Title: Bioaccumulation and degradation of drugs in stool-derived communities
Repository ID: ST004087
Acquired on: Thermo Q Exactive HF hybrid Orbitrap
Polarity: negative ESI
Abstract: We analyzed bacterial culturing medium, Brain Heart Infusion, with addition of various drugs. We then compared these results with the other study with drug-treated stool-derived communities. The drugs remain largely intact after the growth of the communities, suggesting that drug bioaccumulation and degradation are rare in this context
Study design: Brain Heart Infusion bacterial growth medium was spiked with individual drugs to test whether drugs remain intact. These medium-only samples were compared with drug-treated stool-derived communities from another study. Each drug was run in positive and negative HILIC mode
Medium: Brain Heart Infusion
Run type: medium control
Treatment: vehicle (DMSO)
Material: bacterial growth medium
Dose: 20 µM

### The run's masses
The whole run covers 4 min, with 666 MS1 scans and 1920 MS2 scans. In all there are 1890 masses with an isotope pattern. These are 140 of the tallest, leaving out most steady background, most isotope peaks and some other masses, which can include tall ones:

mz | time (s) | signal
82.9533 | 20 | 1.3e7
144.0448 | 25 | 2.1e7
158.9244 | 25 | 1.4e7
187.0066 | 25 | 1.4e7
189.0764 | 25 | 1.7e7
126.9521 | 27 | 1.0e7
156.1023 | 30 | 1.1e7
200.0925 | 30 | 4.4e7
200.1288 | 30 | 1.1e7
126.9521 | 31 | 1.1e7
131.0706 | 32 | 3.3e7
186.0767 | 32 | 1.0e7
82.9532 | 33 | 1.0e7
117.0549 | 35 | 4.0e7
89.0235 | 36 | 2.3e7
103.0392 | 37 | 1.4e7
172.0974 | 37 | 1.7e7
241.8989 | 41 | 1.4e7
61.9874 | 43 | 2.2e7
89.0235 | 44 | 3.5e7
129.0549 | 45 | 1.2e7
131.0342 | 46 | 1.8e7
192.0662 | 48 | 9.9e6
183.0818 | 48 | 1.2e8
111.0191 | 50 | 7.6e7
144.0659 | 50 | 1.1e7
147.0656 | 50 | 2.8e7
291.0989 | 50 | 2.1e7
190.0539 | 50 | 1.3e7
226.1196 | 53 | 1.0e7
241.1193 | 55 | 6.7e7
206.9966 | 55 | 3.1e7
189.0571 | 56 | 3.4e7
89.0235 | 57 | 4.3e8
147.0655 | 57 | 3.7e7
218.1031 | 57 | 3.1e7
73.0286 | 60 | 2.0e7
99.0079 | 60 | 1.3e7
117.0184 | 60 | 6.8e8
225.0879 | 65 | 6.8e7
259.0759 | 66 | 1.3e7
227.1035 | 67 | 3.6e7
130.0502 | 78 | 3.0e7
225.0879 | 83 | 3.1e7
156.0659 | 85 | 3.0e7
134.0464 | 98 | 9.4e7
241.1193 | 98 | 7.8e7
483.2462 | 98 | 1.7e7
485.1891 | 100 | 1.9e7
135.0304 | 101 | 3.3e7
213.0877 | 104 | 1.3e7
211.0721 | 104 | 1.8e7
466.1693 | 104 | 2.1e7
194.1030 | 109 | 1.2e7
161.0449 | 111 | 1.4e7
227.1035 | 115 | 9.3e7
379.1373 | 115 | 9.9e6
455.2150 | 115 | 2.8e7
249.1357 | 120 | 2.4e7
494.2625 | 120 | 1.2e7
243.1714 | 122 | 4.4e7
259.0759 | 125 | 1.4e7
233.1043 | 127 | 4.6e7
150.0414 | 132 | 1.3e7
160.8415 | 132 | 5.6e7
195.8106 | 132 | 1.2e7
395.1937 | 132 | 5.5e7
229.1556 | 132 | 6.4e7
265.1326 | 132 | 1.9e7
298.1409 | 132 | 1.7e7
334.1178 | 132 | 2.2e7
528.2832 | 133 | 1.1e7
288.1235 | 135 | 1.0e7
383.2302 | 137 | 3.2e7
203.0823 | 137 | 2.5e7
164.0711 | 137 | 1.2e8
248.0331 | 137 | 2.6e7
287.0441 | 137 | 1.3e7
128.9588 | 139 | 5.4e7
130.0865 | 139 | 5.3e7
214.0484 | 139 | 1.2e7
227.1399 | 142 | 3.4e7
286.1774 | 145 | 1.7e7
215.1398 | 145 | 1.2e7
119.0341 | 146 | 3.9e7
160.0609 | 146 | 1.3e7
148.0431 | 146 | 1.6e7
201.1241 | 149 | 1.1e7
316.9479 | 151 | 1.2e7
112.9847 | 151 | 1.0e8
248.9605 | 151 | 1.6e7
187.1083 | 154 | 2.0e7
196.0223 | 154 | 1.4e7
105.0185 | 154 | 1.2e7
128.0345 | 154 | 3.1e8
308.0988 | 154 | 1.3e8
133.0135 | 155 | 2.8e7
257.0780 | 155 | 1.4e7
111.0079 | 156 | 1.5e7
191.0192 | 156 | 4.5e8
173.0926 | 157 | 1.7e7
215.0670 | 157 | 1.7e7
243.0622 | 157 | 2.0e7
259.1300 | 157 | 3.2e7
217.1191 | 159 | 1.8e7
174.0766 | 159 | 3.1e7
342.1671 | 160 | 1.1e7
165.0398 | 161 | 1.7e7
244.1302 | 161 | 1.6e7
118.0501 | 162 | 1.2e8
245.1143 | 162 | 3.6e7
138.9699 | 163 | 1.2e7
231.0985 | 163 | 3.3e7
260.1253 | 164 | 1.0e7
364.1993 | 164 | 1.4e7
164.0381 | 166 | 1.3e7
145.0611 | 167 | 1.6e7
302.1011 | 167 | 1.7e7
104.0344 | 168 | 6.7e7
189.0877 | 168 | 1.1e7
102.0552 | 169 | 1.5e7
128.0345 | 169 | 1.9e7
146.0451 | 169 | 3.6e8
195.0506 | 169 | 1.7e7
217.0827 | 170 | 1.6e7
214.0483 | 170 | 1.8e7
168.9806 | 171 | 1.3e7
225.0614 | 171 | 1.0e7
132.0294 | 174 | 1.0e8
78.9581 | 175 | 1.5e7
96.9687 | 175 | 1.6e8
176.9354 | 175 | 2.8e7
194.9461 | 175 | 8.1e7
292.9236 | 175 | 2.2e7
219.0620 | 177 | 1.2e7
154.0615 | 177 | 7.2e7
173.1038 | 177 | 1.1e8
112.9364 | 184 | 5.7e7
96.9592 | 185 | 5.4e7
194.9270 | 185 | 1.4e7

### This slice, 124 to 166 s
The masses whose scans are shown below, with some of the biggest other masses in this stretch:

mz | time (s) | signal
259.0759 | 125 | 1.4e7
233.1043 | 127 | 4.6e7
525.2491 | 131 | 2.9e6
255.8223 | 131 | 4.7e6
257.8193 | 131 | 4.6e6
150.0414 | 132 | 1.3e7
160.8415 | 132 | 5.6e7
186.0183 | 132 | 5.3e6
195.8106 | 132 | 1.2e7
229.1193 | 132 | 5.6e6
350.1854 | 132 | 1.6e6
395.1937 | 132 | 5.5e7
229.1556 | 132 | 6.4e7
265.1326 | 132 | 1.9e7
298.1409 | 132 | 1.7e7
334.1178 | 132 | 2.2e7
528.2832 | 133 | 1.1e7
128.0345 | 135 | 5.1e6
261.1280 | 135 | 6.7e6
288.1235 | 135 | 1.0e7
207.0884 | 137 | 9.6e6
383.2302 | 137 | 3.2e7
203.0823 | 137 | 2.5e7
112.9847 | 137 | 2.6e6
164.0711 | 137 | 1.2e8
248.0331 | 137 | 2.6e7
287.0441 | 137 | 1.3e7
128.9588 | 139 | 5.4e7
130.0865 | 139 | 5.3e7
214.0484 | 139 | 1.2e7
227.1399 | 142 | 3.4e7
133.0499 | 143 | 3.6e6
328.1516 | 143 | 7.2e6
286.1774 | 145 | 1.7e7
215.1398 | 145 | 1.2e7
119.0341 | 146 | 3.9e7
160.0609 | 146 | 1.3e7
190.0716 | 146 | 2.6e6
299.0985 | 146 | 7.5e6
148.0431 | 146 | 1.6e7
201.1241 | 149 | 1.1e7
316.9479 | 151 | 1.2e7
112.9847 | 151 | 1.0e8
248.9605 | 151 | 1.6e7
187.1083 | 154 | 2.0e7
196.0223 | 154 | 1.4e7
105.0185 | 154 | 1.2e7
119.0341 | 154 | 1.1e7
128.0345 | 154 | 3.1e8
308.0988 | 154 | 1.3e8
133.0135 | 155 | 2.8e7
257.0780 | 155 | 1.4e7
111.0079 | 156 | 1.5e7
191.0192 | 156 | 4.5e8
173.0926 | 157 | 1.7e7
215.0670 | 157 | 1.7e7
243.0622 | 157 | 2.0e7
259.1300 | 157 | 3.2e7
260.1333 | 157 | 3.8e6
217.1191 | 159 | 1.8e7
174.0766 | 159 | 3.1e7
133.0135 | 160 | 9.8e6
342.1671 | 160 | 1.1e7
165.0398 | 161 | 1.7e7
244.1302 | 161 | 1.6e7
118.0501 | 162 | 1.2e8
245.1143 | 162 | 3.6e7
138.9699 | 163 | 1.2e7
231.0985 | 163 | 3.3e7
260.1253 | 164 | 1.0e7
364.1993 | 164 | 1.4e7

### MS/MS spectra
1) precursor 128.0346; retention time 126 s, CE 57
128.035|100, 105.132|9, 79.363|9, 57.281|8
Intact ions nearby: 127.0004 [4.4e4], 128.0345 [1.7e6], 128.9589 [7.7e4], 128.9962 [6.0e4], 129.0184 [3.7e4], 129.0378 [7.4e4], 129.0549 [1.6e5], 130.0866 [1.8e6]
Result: Best ion formula, uncertain: C5H6NO3-. A better scan would help confirm this.

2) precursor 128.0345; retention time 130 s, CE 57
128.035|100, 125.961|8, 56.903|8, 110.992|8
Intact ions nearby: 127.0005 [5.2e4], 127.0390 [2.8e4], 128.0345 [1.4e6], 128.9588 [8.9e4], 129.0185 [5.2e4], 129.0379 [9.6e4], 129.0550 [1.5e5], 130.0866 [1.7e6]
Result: Best ion formula, uncertain: C5H6NO3-. May be an in-source fragment.

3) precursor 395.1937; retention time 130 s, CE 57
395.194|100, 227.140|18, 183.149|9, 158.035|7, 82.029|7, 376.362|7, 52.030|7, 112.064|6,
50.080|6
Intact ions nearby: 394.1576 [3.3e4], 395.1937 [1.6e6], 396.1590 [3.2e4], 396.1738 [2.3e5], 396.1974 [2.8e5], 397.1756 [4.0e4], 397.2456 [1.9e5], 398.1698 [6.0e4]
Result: C18H27N4O6-; most likely C18H28N4O6 as [M-H]-. No structure assigned. Likely class: Polypeptides. A better scan would help confirm this.
Fragment ions:
- 395.194 C18H27N4O6- (precursor)
- 227.140 C11H19N2O3- (loss of C7H8N2O3)
- 183.149 C10H19N2O-
- 82.029 C4H4NO-
Ranked candidates for C18H28N4O6 [M-H]-:
- CCC(C)C(NC(=O)C1CCCN1C(=O)CNC(=O)C1CCC(=O)N1)C(=O)O (in silico) (8%)
- CC(C)CC(NC(=O)C1CCCN1C(=O)CNC(=O)C1CCC(=O)N1)C(=O)O (in silico) (7%)
- other (85%)

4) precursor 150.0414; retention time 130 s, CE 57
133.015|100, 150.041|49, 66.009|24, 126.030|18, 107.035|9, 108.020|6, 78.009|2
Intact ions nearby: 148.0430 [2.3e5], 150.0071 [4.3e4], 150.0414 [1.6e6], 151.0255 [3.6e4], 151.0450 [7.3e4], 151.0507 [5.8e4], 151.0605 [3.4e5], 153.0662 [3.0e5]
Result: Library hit: guanine; C5H5N5O; [M-H]-; Nc1nc2nc[nH]c2c(=O)[nH]1.
Fragment ions:
- 150.041 C5H4N5O- (precursor)
- 108.020 C4H2N3O- (loss of CH2N2)
- 107.035 C4H3N4- (loss of HNCO)
- 78.009 C3N3- (loss of C2H4N2O)

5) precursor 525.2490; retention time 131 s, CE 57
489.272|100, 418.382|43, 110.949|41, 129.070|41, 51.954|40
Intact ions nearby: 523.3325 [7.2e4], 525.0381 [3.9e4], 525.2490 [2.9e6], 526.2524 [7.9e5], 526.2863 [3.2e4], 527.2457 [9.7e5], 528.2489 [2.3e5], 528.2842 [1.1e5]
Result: C25H38ClN4O6-; most likely C25H38N4O6 as [M+Cl]-. No structure assigned. This ion alone may not settle the call.
Fragment ions:
- 489.272 C25H37N4O6- (loss of HCl)
- 129.070 C10H9-
- 110.949 CClO4-

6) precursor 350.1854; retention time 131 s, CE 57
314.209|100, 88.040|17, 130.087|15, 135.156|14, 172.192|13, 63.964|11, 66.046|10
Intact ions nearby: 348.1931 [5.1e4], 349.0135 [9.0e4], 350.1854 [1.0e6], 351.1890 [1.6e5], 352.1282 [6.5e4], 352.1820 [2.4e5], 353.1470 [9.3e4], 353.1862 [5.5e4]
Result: C15H29ClN3O4-; most likely C15H29N3O4 as [M+Cl]-. No structure assigned.
Fragment ions:
- 314.209 C15H28N3O4- (loss of HCl)
- 130.087 C6H12NO2-
- 88.040 C3H6NO2-
Ranked candidates for C15H29N3O4 [M+Cl]-:
- Leu-Leu-Ala, CC(C)CC(N)C(=O)NC(CC(C)C)C(=O)NC(C)C(=O)O (10%)
- Ile-Ile-Ala, CCC(C)C(N)C(=O)NC(C(=O)NC(C)C(=O)O)C(C)CC (8%)
- Leu-Ile-Ala, CCC(C)C(NC(=O)C(N)CC(C)C)C(=O)NC(C)C(=O)O (5%)
- Ile-Leu-Ala, CCC(C)C(N)C(=O)NC(CC(C)C)C(=O)NC(C)C(=O)O (4%)
- Ile-Ala-Leu, CCC(C)C(N)C(=O)NC(C)C(=O)NC(CC(C)C)C(=O)O (4%)
- other (69%)

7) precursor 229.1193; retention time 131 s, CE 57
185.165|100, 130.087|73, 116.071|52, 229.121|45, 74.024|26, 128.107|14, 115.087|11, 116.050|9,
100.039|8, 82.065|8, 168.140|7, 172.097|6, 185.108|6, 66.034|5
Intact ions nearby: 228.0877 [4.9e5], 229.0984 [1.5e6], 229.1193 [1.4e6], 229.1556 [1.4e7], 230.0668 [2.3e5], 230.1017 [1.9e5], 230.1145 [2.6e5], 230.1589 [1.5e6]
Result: Best ion formula, uncertain: C10H17N2O4-. Likely class: Carboxylic acids and derivatives. A better scan would help confirm this. The spectrum may be mixed.
Fragment ions:
- 172.097 C8H14NO3- (loss of C2H3NO)
- 130.087 C6H12NO2- (loss of C4H5NO2)
- 128.107 C7H14NO- (loss of C3H3NO3)
- 116.071 C5H10NO2- (loss of C5H7NO2)
- 116.050 C8H6N-
- 115.087 C5H11N2O- (loss of C5H6O3)
- 100.039 C4H6NO2- (loss of C6H11NO2)
- 82.065 C5H8N- (loss of C5H9NO4)
- 74.024 C2H4NO2- (loss of C8H13NO2)
- 66.034 C4H4N- (loss of C6H13NO4)

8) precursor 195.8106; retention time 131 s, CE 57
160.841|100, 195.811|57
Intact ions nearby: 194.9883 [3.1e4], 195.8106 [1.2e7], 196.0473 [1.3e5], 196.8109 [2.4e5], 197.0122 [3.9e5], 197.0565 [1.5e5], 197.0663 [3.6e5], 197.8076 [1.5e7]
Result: Likely inorganic or metal-containing ion. A better scan would help confirm this.

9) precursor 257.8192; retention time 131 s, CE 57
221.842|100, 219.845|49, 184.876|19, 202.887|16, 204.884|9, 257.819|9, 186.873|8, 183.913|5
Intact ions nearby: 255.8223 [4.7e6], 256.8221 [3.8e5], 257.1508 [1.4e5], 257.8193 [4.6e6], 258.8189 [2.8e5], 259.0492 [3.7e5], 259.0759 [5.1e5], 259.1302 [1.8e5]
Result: Likely inorganic or metal-containing ion.

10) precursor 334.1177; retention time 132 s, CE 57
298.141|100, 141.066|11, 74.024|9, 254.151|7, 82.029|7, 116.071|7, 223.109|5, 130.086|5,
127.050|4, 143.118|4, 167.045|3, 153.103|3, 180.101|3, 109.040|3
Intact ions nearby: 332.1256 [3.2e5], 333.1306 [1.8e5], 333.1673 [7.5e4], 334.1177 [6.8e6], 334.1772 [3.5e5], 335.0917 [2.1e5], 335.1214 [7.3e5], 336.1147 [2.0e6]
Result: C13H21ClN3O5-; most likely C13H21N3O5 as [M+Cl]-. No structure assigned.
Fragment ions:
- 298.141 C13H20N3O5- (loss of HCl)
- 254.151 C12H20N3O3- (loss of CHClO2)
- 143.118 C7H15N2O- (loss of C6H6ClNO4)
- 141.066 C6H9N2O2- (loss of C7H12ClNO3)
- 130.086 C6H12NO2-
- 127.050 C5H7N2O2-
- 116.071 C5H10NO2-
- 82.029 C4H4NO-
- 74.024 C2H4NO2-
Ranked candidates for C13H21N3O5 [M+Cl]-:
- CC(C)CC(NC(=O)C1CCC(=O)N1)C(=O)NCC(=O)O (in silico) (14%)
- CCC(C)C(NC(=O)C1CCC(=O)N1)C(=O)NCC(=O)O (in silico) (5%)
- other (81%)

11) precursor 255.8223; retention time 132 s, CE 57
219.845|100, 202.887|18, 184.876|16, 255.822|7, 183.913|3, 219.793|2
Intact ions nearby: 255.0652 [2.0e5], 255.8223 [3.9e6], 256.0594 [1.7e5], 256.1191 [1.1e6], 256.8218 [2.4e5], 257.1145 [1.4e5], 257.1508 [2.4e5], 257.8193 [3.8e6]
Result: Likely inorganic or metal-containing ion.

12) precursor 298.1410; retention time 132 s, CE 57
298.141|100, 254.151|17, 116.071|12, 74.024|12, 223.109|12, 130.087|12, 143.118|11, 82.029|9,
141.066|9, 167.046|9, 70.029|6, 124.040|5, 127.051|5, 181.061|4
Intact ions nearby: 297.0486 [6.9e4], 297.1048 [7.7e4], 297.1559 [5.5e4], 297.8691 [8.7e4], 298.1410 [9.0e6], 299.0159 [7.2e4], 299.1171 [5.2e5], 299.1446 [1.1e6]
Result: Appears at about the same time as scan 10, and the two masses fit one molecule, C13H21N3O5, as [M+Cl]- there and [M-H]- here. The ion is then C13H20N3O5-.
Fragment ions:
- 298.141 C13H20N3O5- (precursor)
- 254.151 C12H20N3O3- (loss of CO2)
- 223.109 C11H15N2O3- (loss of C2H5NO2)
- 181.061 C8H9N2O3- (loss of C5H11NO2)
- 167.046 C7H7N2O3- (loss of C6H13NO2)
- 143.118 C7H15N2O- (loss of C6H5NO4)
- 141.066 C6H9N2O2- (loss of C7H11NO3)
- 130.087 C6H12NO2- (loss of C7H8N2O3)
- 127.051 C5H7N2O2- (loss of C8H13NO3)
- 124.040 C6H6NO2- (loss of C7H14N2O3)
- 116.071 C5H10NO2- (loss of C8H10N2O3)
- 82.029 C4H4NO-
- 74.024 C2H4NO2-
- 70.029 C3H4NO-

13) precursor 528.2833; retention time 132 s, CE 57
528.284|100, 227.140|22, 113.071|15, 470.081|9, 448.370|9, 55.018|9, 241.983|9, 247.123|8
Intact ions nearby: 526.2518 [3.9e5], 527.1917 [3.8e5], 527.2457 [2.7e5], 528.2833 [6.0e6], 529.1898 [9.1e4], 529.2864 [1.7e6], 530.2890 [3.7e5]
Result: C27H38N5O6-; most likely C27H39N5O6 as [M-H]-. No structure assigned. A better scan would help confirm this.
Fragment ions:
- 528.284 C27H38N5O6- (precursor)
- 247.123 C17H15N2-
- 227.140 C11H19N2O3-
- 113.071 C5H9N2O-
- 55.018 C3H3O-
Ranked candidates for C27H39N5O6 [M-H]-:
- CC(C)CC(NC(=O)C1CCCN1C(=O)C(Cc1ccccc1)NC(=O)C1CCCN1C(=O)CN)C(=O)O (15%)
- CCC(C)C(NC(=O)C1CCCN1C(=O)C(Cc1ccccc1)NC(=O)C1CCCN1C(=O)CN)C(=O)O (8%)
- other (77%)

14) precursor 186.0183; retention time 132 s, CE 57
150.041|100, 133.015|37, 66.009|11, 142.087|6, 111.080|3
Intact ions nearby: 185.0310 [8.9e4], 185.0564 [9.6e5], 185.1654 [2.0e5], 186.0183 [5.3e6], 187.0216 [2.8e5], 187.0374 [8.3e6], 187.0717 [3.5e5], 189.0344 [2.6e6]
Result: Appears at about the same time as scan 4, and together they fit one molecule, C5H5N5O, as [M-H]- there and [M+Cl]- here. [M+Cl]- of C5H5N5O, probably guanine, Nc1nc(O)c2[nH]cnc2n1.
Fragment ions:
- 150.041 C5H4N5O- (loss of HCl)
Ranked candidates for C5H5N5O [M+Cl]-:
- guanine, Nc1nc(O)c2[nH]cnc2n1 (86%)
- other (14%)

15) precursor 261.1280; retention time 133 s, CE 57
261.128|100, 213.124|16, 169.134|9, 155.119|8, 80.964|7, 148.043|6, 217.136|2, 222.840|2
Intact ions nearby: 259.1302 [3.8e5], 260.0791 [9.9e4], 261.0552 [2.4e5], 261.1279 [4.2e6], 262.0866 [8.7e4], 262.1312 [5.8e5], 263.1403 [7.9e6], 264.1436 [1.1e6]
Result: [M-H]- of C11H22N2O3S; a weak lead is Leu-met, CSCCC(NC(=O)C(N)CC(C)C)C(=O)O or something close to it. Likely class: Carboxylic acids and derivatives.
Fragment ions:
- 261.128 C11H21N2O3S- (precursor)
- 217.136 C10H21N2OS- (loss of CO2)
- 213.124 C10H17N2O3- (loss of CH4S)
- 169.134 C9H17N2O- (loss of C2H4O2S)
- 155.119 C8H15N2O- (loss of C3H6O2S)
- 148.043 C5H10NO2S- (loss of C6H11NO)
- 80.964 HO3S- (loss of C11H20N2)
Ranked candidates for C11H22N2O3S [M-H]-:
- H-Ile-Met-OH, CCC(C)C(N)C(=O)NC(CCSC)C(=O)O (18%)
- Leu-met, CSCCC(NC(=O)C(N)CC(C)C)C(=O)O (18%)
- other (64%)

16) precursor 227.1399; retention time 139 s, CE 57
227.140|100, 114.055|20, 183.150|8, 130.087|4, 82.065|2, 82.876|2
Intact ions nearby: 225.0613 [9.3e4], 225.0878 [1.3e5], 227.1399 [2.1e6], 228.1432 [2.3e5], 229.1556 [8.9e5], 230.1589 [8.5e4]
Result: [M-H]- of C11H20N2O3; a weak lead is H-Ile-Pro-OH, CCC(C)C(N)C(=O)N1CCCC1C(=O)O or something close to it. Likely class: Carboxylic acids and derivatives.
Fragment ions:
- 227.140 C11H19N2O3- (precursor)
- 183.150 C10H19N2O- (loss of CO2)
- 130.087 C6H12NO2- (loss of C5H7NO)
- 114.055 C5H8NO2- (loss of C6H11NO)
- 82.065 C5H8N- (loss of C6H11NO3)

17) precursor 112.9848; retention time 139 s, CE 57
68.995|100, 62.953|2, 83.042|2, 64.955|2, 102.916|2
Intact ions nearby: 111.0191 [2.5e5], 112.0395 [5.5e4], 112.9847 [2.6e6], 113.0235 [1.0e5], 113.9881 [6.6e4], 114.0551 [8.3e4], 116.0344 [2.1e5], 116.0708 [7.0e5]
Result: Tentatively Trifluoroacetic acid, O=C(O)C(F)(F)F (C2HF3O2, [M-H]-).
Fragment ions:
- 68.995 CF3- (loss of CO2)
Ranked candidates for C2HF3O2 [M-H]-:
- Trifluoroacetic acid, O=C(O)C(F)(F)F (60%)
- other (40%)

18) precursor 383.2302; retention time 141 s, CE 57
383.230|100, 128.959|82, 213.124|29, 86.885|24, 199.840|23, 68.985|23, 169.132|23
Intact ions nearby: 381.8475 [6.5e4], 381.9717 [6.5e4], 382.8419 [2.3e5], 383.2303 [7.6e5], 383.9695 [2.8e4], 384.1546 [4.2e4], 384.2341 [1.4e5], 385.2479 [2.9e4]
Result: The ion is C18H31N4O5-. A better scan would help confirm this. Some main peaks are unassigned, so the spectrum may be mixed.

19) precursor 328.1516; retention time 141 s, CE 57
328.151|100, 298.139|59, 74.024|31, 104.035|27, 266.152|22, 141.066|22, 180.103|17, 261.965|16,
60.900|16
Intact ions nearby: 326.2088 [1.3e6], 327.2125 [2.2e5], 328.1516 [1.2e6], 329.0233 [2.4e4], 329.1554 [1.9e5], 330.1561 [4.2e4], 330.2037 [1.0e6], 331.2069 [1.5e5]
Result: C14H22N3O6-; most likely C14H23N3O6 as [M-H]-. No structure assigned.
Fragment ions:
- 328.151 C14H22N3O6- (precursor)
- 298.139 C13H20N3O5- (loss of CH2O)
- 266.152 C13H20N3O3- (loss of CH2O3)
- 180.103 C10H14NO2- (loss of C4H8N2O4)
- 141.066 C6H9N2O2- (loss of C8H13NO4)
- 104.035 C3H6NO3-
- 74.024 C2H4NO2-

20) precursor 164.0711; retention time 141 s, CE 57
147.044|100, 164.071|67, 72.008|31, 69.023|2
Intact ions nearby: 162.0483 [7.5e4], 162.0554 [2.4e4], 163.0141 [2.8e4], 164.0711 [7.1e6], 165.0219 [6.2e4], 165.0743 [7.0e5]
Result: C9H10NO2-; most likely C9H11NO2 as [M-H]-. No structure assigned.
Fragment ions:
- 164.071 C9H10NO2- (precursor)
- 147.044 C9H7O2- (loss of NH3)
- 72.008 C2H2NO2- (loss of C7H8)
Ranked candidates for C9H11NO2 [M-H]-:
- Phenylalanine, NC(Cc1ccccc1)C(=O)O (30%)
- other (70%)

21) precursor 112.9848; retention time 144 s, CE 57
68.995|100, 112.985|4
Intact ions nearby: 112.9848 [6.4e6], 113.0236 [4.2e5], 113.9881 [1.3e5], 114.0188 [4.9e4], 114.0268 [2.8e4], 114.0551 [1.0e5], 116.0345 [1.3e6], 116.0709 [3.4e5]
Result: Tentatively Trifluoroacetic acid, O=C(O)C(F)(F)F (C2HF3O2, [M-H]-).
Fragment ions:
- 112.985 C2F3O2- (precursor)
- 68.995 CF3- (loss of CO2)
Ranked candidates for C2HF3O2 [M-H]-:
- Trifluoroacetic acid, O=C(O)C(F)(F)F (60%)
- other (40%)

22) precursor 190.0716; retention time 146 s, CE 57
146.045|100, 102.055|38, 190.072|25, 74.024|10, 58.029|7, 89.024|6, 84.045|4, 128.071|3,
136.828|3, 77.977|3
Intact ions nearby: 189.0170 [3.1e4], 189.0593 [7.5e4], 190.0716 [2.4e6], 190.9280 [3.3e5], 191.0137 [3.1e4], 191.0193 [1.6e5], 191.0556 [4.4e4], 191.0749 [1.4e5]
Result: Tentatively N-lactoylthreonine, CC(O)C(=O)NC(C(=O)O)C(C)O (C7H13NO5, [M-H]-).
Fragment ions:
- 190.072 C7H12NO5- (precursor)
- 146.045 C5H8NO4- (loss of C2H4O)
- 102.055 C4H8NO2- (loss of C3H4O3)
- 89.024 C3H5O3- (loss of C4H7NO2)
- 84.045 C4H6NO- (loss of C3H6O4)
- 74.024 C2H4NO2- (loss of C5H8O3)
- 58.029 C2H4NO- (loss of C5H8O4)
Ranked candidates for C7H13NO5 [M-H]-:
- N-lactoylthreonine, CC(O)C(=O)NC(C(=O)O)C(C)O (67%)
- other (33%)

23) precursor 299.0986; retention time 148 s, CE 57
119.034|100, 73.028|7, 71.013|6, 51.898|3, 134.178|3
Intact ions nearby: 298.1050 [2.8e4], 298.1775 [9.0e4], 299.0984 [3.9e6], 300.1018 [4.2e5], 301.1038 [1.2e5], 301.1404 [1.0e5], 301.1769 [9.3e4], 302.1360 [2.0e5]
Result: Best ion formula, uncertain: C10H19O10-. This ion alone may not settle the call.
Fragment ions:
- 119.034 C4H7O4- (loss of C6H12O6)
- 73.028 C3H5O2-
- 71.013 C3H3O2-

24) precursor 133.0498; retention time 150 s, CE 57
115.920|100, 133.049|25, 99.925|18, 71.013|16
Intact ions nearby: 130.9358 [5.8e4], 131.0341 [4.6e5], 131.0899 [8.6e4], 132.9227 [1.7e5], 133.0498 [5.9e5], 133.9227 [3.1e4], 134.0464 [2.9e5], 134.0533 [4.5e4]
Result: Best ion formula, uncertain: C5H9O4-. Some main peaks are unassigned, so the spectrum may be mixed.

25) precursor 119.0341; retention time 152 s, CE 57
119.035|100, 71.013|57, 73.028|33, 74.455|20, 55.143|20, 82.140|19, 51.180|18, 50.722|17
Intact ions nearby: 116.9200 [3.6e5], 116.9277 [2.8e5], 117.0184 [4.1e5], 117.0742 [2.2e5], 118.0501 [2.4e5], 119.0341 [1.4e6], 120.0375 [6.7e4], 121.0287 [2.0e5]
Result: The ion is C4H7O4-.

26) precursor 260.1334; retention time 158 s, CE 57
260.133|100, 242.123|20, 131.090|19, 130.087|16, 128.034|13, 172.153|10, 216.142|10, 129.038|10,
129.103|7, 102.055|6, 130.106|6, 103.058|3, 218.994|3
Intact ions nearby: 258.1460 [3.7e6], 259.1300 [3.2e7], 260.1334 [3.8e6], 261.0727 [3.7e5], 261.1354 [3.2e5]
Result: The ion is C11H19N2O5-. The selected precursor is its M+1 isotope peak.

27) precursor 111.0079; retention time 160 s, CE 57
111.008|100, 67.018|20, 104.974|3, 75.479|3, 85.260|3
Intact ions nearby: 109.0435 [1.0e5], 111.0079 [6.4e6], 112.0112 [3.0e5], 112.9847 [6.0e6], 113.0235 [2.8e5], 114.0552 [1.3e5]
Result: C5H3O3-; most likely C5H4O3 as [M-H]-. No structure assigned. A better scan would help confirm this.
Fragment ions:
- 111.008 C5H3O3- (precursor)
- 67.018 C4H3O- (loss of CO2)
Ranked candidates for C5H4O3 [M-H]-:
- Citraconic anhydride, CC1=CC(=O)OC1=O (8%)
- 2-Furoic acid, O=C(O)c1ccco1 (5%)
- 4-hydroxy-5-methylidenefuran-2-one, C=C1OC(=O)C=C1O (4%)
- 3-Furoic acid, O=C(O)c1ccoc1 (3%)
- other (80%)

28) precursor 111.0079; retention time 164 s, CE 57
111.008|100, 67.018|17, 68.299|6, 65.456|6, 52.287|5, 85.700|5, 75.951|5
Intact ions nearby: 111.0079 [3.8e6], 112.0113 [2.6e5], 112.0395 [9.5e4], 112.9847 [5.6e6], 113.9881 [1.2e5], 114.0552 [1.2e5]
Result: The ion is C5H3O3-. A better scan would help confirm this.

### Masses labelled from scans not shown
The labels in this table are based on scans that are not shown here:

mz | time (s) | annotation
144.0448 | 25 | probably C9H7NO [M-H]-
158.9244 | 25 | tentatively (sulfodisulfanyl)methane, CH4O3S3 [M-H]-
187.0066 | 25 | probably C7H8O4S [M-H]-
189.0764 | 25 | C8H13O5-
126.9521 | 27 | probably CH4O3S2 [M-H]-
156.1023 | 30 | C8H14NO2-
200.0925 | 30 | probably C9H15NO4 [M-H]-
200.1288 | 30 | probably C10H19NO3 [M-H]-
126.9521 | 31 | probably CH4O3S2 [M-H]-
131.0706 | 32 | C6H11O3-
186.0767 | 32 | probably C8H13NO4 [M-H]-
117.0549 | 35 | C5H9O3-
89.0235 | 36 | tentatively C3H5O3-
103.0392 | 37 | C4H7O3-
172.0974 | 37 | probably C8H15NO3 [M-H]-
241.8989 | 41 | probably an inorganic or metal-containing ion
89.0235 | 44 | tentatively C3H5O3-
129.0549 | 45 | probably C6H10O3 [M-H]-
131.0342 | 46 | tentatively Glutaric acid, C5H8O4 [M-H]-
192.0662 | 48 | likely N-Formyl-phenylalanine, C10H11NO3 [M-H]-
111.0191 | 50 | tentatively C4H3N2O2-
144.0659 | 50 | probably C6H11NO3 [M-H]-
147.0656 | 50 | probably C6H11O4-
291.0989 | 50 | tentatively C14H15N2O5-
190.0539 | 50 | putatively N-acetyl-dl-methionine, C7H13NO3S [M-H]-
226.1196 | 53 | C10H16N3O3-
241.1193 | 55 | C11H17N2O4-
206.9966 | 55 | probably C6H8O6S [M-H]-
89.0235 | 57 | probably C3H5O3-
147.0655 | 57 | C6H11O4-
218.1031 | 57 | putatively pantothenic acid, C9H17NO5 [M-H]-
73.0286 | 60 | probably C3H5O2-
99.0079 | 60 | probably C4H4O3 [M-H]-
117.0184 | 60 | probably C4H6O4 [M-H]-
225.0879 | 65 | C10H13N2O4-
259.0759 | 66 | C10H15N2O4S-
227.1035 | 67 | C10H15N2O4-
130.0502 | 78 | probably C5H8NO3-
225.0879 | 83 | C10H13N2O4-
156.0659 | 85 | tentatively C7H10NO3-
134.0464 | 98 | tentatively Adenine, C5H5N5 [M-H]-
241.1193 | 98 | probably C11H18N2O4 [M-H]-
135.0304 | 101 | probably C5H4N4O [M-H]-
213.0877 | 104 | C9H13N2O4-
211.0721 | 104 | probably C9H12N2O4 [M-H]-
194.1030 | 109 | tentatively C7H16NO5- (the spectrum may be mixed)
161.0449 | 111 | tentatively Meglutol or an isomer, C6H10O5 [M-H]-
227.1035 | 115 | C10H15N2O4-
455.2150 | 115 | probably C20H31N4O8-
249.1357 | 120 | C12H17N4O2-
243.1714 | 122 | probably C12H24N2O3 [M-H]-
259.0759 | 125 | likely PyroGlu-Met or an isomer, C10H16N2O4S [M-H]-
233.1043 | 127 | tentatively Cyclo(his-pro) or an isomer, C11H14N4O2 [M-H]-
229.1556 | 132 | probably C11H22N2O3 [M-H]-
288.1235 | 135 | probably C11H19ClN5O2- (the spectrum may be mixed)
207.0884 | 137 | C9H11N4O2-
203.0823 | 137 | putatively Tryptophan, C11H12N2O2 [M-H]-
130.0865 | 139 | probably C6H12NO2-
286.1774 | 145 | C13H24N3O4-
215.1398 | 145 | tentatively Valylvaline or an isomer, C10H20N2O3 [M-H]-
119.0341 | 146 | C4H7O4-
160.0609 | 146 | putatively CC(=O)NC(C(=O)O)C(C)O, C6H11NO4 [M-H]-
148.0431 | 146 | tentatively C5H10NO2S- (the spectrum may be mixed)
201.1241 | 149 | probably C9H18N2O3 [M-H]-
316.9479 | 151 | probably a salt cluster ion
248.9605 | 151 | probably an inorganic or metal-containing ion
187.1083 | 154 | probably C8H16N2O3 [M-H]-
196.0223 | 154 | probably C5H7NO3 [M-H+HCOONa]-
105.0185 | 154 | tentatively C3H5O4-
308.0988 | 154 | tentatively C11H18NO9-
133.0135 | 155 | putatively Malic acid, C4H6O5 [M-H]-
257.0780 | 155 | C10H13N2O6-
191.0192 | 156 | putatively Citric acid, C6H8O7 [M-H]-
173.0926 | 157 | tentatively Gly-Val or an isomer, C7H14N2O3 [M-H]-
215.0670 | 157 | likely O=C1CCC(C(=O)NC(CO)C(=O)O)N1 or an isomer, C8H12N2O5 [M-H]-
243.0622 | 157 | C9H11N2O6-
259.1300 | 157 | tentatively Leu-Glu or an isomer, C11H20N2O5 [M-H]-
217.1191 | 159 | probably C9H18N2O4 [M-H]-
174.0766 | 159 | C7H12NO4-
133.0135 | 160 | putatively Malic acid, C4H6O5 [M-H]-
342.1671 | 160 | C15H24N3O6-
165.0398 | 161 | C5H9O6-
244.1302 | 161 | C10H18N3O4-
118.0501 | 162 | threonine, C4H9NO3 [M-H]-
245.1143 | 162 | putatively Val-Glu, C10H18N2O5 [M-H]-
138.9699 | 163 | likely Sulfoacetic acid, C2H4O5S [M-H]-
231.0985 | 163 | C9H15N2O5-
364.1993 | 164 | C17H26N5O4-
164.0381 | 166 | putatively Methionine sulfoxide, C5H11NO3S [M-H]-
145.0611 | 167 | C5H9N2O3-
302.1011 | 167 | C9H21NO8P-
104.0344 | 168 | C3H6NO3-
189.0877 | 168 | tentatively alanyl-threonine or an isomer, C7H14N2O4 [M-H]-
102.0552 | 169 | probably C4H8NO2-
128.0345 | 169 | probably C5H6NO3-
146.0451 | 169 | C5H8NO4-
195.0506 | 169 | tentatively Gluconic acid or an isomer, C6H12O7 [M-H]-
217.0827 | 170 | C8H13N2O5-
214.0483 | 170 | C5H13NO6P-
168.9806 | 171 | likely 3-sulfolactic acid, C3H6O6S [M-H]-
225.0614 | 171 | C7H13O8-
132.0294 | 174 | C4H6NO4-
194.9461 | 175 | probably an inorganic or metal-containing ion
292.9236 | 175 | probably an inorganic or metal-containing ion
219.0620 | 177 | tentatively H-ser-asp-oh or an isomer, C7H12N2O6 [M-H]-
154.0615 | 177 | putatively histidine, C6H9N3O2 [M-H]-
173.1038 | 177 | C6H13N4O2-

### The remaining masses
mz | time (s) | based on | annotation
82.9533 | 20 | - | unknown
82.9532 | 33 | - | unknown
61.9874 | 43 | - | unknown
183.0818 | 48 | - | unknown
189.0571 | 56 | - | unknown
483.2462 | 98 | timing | probably [2M-H]- of the molecule that gives 241.1193 (C11H18N2O4)
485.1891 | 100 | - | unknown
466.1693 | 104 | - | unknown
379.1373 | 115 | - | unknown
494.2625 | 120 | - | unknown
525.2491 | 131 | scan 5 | probably C25H38N4O6 [M+Cl]-
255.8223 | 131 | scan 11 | probably an inorganic or metal-containing ion
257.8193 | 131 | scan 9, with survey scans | probably an isotope peak of 255.8223
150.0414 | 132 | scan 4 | putatively guanine, C5H5N5O [M-H]-
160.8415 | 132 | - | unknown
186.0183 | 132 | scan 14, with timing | probably [M+Cl]- of the molecule that gives 150.0414 (putatively guanine)
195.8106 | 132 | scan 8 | probably an inorganic or metal-containing ion
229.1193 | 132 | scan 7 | tentatively C10H17N2O4- (the spectrum may be mixed)
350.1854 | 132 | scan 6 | probably C15H29N3O4 [M+Cl]-
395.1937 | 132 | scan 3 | probably C18H28N4O6 [M-H]-
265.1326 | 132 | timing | probably [M+Cl]- of the molecule that gives 229.1556 (C11H22N2O3)
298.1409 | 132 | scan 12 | probably C13H21N3O5 [M-H]-
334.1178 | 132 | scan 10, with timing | probably [M+Cl]- of the molecule that gives 298.1409 (C13H21N3O5)
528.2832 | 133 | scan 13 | probably C27H39N5O6 [M-H]-
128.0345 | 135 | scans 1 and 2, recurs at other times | tentatively C5H6NO3- (perhaps background, or a peak's tail)
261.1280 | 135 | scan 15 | tentatively Leu-met or an isomer, C11H22N2O3S [M-H]-
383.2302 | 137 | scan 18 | probably C18H31N4O5- (the spectrum may be mixed)
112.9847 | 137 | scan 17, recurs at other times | tentatively Trifluoroacetic acid, C2HF3O2 [M-H]-, usually a lab contaminant (perhaps background, or a peak's tail)
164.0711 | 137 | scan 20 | probably C9H11NO2 [M-H]-
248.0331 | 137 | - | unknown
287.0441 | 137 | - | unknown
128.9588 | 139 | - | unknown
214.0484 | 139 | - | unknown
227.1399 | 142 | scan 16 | tentatively H-Ile-Pro-OH or an isomer, C11H20N2O3 [M-H]-
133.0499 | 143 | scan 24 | tentatively C5H9O4- (the spectrum may be mixed)
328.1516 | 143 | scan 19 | probably C14H23N3O6 [M-H]-
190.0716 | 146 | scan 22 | tentatively N-lactoylthreonine, C7H13NO5 [M-H]-
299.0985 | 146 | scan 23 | tentatively C10H19O10-
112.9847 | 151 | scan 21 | tentatively Trifluoroacetic acid, C2HF3O2 [M-H]-, usually a lab contaminant
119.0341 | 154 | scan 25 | probably C4H7O4-
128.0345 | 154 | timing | probably [M-H]- of the molecule that gives 196.0223 (C5H7NO3)
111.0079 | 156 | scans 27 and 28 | probably C5H4O3 [M-H]-
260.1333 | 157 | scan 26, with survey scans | probably an isotope peak of 259.1300
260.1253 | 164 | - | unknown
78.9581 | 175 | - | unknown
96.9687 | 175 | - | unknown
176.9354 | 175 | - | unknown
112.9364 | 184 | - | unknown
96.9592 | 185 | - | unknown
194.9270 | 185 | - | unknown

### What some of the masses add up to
- At 98 s, 2 masses probably come from one molecule, C11H18N2O4: 241.1193 [M-H]- and 483.2462 [2M-H]-.
- At 132 s, 2 masses probably come from one molecule, putatively guanine (C5H5N5O): 150.0414 [M-H]- and 186.0183 [M+Cl]-.
- At 132 s, 2 masses probably come from one molecule, C13H21N3O5: 298.1409 [M-H]- and 334.1178 [M+Cl]-.
- At 132 s, 2 masses probably come from one molecule, C11H22N2O3: 229.1556 [M-H]- and 265.1326 [M+Cl]-.
- At 154 s, 2 masses probably come from one molecule, C5H7NO3: 196.0223 [M-H+HCOONa]- and 128.0345 [M-H]-.